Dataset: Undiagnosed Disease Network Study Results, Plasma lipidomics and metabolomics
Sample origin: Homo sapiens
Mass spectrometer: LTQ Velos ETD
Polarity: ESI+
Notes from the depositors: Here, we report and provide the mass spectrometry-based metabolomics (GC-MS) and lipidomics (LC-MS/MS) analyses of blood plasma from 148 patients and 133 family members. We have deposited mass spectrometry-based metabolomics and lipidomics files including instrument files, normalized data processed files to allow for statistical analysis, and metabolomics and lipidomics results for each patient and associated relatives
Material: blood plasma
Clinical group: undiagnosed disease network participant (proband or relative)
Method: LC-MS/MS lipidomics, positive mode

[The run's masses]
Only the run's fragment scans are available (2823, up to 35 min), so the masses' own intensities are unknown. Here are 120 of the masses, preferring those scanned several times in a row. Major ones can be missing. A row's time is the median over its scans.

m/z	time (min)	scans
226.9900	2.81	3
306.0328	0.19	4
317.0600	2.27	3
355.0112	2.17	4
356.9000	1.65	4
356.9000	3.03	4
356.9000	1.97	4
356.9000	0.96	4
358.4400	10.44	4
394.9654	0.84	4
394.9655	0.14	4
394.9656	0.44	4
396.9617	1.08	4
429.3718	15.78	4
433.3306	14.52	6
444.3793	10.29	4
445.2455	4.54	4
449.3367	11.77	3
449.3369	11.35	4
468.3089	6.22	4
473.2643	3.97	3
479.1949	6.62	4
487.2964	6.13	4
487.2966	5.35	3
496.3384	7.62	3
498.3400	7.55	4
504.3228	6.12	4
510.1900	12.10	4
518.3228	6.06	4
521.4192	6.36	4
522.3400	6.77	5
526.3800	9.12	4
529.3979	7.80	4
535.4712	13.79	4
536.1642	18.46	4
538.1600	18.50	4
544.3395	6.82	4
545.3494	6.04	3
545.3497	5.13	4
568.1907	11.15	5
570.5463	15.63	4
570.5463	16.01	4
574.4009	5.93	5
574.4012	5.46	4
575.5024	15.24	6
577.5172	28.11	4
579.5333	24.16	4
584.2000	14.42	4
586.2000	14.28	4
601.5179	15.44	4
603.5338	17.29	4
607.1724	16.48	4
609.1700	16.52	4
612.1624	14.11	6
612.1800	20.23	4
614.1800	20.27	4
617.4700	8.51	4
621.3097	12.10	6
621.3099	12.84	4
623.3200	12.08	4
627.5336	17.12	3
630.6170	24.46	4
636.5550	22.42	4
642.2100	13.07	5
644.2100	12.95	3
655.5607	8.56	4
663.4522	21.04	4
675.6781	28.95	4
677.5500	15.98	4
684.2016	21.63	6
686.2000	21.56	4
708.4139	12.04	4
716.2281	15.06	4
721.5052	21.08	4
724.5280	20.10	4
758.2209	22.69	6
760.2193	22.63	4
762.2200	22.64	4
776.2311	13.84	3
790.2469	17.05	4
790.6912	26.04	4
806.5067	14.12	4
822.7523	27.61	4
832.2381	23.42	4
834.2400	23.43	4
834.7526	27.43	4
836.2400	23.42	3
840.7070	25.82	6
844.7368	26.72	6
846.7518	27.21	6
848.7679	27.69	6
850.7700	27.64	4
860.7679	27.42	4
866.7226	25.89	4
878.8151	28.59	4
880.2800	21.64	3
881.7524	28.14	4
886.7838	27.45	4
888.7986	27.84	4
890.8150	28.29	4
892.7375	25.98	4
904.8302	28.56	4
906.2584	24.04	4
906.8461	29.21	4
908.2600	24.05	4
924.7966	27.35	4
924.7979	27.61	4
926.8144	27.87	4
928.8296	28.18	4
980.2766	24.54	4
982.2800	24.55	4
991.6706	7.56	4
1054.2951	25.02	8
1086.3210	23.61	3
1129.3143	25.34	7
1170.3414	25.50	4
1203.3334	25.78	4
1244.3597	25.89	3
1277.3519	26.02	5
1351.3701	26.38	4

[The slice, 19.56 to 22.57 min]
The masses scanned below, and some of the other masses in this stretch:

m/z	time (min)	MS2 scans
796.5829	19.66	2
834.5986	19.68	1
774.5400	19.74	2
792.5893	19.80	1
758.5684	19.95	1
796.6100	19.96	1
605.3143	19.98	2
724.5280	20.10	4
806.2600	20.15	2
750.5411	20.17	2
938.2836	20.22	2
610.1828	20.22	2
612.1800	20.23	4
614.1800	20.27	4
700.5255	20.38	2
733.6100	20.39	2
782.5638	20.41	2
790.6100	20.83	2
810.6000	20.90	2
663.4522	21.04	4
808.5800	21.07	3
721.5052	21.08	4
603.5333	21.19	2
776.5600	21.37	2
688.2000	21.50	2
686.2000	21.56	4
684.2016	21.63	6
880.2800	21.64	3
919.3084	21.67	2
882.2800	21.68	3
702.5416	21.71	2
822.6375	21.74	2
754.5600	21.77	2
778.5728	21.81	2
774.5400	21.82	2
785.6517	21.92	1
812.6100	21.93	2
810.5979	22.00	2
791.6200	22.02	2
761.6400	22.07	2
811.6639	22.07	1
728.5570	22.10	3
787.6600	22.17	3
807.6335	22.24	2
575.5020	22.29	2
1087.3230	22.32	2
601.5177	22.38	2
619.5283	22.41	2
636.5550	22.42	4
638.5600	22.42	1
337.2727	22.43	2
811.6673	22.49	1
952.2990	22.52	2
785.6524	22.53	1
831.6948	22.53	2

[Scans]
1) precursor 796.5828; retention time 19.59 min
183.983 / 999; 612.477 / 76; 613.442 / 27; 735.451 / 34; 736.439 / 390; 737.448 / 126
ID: Tentative composition C45H83NO8P+. Much of the strong signal is not assigned to this ion.

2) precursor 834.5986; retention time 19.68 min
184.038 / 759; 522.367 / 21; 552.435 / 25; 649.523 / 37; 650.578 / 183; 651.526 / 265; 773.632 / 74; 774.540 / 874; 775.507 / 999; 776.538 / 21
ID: Tentative composition C48H85NO8P+. A better scan would help confirm this.
Peak formulas, by exact mass:
- 184.038: C11H6NO2+
- 774.540: C45H77NO7P+ (C3H8O lost)

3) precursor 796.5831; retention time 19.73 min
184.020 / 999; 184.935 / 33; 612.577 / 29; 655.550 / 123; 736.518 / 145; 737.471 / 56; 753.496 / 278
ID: Tentative composition C45H83NO8P+. A better scan would help confirm this.

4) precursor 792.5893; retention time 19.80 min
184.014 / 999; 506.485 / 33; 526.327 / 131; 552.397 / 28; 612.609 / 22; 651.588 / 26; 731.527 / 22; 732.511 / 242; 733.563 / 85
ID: Tentative composition C46H83NO7P+. A better scan would help confirm this.

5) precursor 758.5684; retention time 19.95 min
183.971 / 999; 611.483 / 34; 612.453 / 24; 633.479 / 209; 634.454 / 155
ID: Tentative composition C42H81NO8P+. A better scan would help confirm this. Much of the strong signal is not assigned to this ion.

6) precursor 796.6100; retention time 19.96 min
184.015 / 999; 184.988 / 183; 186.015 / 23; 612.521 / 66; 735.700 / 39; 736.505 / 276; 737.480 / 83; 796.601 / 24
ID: A weak lead: PC O-38:5, C46H84NO7P, [M+H]+. What was isolated is the M+2 isotope of that ion.

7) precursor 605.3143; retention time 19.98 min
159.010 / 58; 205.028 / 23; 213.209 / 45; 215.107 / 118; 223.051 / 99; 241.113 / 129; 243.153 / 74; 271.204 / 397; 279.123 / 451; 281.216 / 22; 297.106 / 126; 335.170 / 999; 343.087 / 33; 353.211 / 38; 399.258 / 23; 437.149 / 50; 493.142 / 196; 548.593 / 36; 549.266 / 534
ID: The ion is C33H51O6P2+. A better scan would help confirm this.

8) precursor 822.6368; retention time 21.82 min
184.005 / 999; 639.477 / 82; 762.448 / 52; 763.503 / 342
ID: Tentative composition C48H89NO7P+. A better scan would help confirm this. Much of the strong signal is not assigned to this ion.

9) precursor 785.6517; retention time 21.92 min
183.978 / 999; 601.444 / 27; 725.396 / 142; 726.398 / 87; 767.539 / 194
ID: Tentative composition C45H90N2O6P+. A better scan would help confirm this.

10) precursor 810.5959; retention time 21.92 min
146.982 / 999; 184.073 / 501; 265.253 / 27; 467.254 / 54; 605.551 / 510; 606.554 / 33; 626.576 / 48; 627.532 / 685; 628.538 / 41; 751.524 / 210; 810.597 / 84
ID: The ion is C44H86NNaO8P+. A better scan would help confirm this.
Peak formulas, by exact mass:
- 146.982: C2H5NaO4P+
- 467.254: C23H41NaO6P+
- 605.551: C39H73O4+
- 751.524: C41H77NaO8P+ (C3H9N lost)
- 810.597: precursor

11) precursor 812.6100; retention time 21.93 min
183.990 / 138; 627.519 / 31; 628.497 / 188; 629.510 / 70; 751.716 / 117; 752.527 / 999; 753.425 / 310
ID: Tentative composition C46H87NO8P+. A better scan would help confirm this. Much of the strong signal is not assigned to this ion.

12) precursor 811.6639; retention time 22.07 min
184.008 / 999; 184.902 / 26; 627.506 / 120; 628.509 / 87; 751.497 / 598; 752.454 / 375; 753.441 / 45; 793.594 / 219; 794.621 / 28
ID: Tentative composition C47H92N2O6P+. A better scan would help confirm this. Much of the strong signal is not assigned to this ion.

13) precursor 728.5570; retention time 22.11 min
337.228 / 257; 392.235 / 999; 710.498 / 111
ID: Tentative composition C41H79NO7P+. A better scan would help confirm this.

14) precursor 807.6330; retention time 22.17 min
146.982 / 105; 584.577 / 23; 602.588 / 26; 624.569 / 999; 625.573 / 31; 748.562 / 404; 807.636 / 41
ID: A weak lead: SM 40:2;O2, C45H89N2O6P, [M+Na]+.
Peak formulas, by exact mass:
- 146.982: C2H5NaO4P+
- 748.562: C42H80NNaO6P+ (C3H9N lost)
- 807.636: precursor

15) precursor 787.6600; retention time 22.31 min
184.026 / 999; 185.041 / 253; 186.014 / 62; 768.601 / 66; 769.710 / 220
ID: Tentative composition C45H90N2O6P+. What was isolated is the M+2 isotope of that ion.

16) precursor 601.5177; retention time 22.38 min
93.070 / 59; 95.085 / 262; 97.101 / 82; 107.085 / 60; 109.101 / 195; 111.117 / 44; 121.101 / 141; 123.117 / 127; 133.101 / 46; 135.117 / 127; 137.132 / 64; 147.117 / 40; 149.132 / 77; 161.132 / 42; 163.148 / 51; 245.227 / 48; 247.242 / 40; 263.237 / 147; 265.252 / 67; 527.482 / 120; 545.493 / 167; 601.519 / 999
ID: Tentative composition C39H69O4+.
Peak formulas, by exact mass:
- 93.070: C7H9+
- 95.085: C7H11+
- 97.101: C7H13+
- 107.085: C8H11+
- 109.101: C8H13+
- 111.117: C8H15+
- 121.101: C9H13+
- 123.117: C9H15+
- 133.101: C10H13+
- 135.117: C10H15+
- 137.132: C10H17+
- 147.117: C11H15+
- 149.132: C11H17+
- 161.132: C12H17+
- 163.148: C12H19+
- 245.227: C18H29+
- 247.242: C18H31+
- 263.237: C18H31O+
- 265.252: C18H33O+
- 527.482: C36H63O2+ (C3H6O2 lost)
- 545.493: C36H65O3+ (C3H4O lost)
- 601.519: precursor

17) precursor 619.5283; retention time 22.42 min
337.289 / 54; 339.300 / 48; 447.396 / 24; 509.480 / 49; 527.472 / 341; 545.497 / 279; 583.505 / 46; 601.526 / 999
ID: The ion is C39H71O5+. A better scan would help confirm this.

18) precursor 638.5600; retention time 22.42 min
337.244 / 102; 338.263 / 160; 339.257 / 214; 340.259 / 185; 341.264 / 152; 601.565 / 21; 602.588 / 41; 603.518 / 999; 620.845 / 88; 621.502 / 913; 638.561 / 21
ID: Reads as inorganic or metal-containing ion.

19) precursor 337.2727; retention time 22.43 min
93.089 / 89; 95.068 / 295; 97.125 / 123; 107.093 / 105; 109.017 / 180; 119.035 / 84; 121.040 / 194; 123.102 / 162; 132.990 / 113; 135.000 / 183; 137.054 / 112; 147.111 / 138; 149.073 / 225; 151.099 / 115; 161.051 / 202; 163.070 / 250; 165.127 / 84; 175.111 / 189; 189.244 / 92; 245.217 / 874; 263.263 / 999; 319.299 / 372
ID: The ion is C21H37O3+. A better scan would help confirm this. Much of the strong signal is not assigned to this ion.

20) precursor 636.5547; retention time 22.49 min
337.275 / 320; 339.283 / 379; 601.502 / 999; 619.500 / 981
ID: Tentative composition C39H74NO5+. A better scan would help confirm this. Much of the strong signal is not assigned to this ion.

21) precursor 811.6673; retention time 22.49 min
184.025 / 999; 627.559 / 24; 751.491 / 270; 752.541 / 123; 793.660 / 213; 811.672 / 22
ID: A weak lead: SM 42:3;O2, C47H91N2O6P, [M+H]+. A better scan would help confirm this.
Peak formulas, by exact mass:
- 793.660: C47H90N2O5P+ (H2O lost)
- 811.672: precursor

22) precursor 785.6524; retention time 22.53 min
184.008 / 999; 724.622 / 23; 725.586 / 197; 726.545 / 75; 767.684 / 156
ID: A weak lead: SM 40:2;O2, C45H89N2O6P, [M+H]+. A better scan would help confirm this.
Peak formulas, by exact mass:
- 725.586: C43H82O6P+ (C2H8N2 lost)

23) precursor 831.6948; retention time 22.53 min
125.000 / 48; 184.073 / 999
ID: Likely formula C47H95N2O7P ([M+H]+, ion C47H96N2O7P+).
Peak formulas, by exact mass:
- 125.000: C2H6O4P+
- 184.073: C5H15NO4P+

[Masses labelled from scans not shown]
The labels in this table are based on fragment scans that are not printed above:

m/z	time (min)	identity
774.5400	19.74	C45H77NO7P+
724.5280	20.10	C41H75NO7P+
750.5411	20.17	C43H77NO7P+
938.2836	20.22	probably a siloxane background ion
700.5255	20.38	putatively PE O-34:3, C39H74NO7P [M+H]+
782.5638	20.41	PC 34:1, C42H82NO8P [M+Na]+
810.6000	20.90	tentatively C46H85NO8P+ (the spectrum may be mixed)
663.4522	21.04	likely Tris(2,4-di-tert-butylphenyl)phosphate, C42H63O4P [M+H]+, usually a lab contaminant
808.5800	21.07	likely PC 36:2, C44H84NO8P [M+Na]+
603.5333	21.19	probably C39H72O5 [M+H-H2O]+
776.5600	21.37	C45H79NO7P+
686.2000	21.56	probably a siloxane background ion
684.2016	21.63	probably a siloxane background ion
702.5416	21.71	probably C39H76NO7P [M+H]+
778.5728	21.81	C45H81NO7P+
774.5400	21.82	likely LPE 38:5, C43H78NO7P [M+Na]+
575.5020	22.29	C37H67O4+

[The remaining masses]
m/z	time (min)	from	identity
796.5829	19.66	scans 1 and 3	tentatively C45H83NO8P+ (the spectrum may be mixed)
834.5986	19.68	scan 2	tentatively C48H85NO8P+
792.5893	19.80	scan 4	tentatively C46H83NO7P+
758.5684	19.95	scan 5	tentatively C42H81NO8P+ (the spectrum may be mixed)
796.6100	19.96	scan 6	perhaps an isotope peak of C46H85NO7P+
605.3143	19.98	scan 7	probably C33H51O6P2+
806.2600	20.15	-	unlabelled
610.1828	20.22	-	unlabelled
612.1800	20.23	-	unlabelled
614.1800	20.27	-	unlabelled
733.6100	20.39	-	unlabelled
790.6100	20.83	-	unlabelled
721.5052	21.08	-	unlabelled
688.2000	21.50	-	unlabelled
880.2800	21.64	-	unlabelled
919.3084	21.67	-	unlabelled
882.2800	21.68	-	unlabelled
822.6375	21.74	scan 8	tentatively C48H89NO7P+ (the spectrum may be mixed)
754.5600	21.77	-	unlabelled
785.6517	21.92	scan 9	tentatively C45H90N2O6P+
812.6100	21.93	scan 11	tentatively C46H87NO8P+ (the spectrum may be mixed)
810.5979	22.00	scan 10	probably C44H86NNaO8P+
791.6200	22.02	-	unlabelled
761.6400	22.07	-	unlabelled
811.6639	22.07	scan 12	tentatively C47H92N2O6P+ (the spectrum may be mixed)
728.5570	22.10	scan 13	tentatively C41H79NO7P+
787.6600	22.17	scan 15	perhaps an isotope peak of C45H90N2O6P+
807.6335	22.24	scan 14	tentatively SM 40:2;O2, C45H89N2O6P [M+Na]+
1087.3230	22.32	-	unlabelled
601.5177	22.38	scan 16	tentatively C39H69O4+
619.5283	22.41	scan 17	probably C39H71O5+
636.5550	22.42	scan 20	tentatively C39H74NO5+ (the spectrum may be mixed)
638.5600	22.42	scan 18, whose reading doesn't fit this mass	unlabelled
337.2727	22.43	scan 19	probably C21H37O3+ (the spectrum may be mixed)
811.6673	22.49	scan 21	tentatively SM 42:3;O2, C47H91N2O6P [M+H]+
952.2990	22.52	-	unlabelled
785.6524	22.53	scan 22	tentatively SM 40:2;O2, C45H89N2O6P [M+H]+
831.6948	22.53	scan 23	probably C47H95N2O7P [M+H]+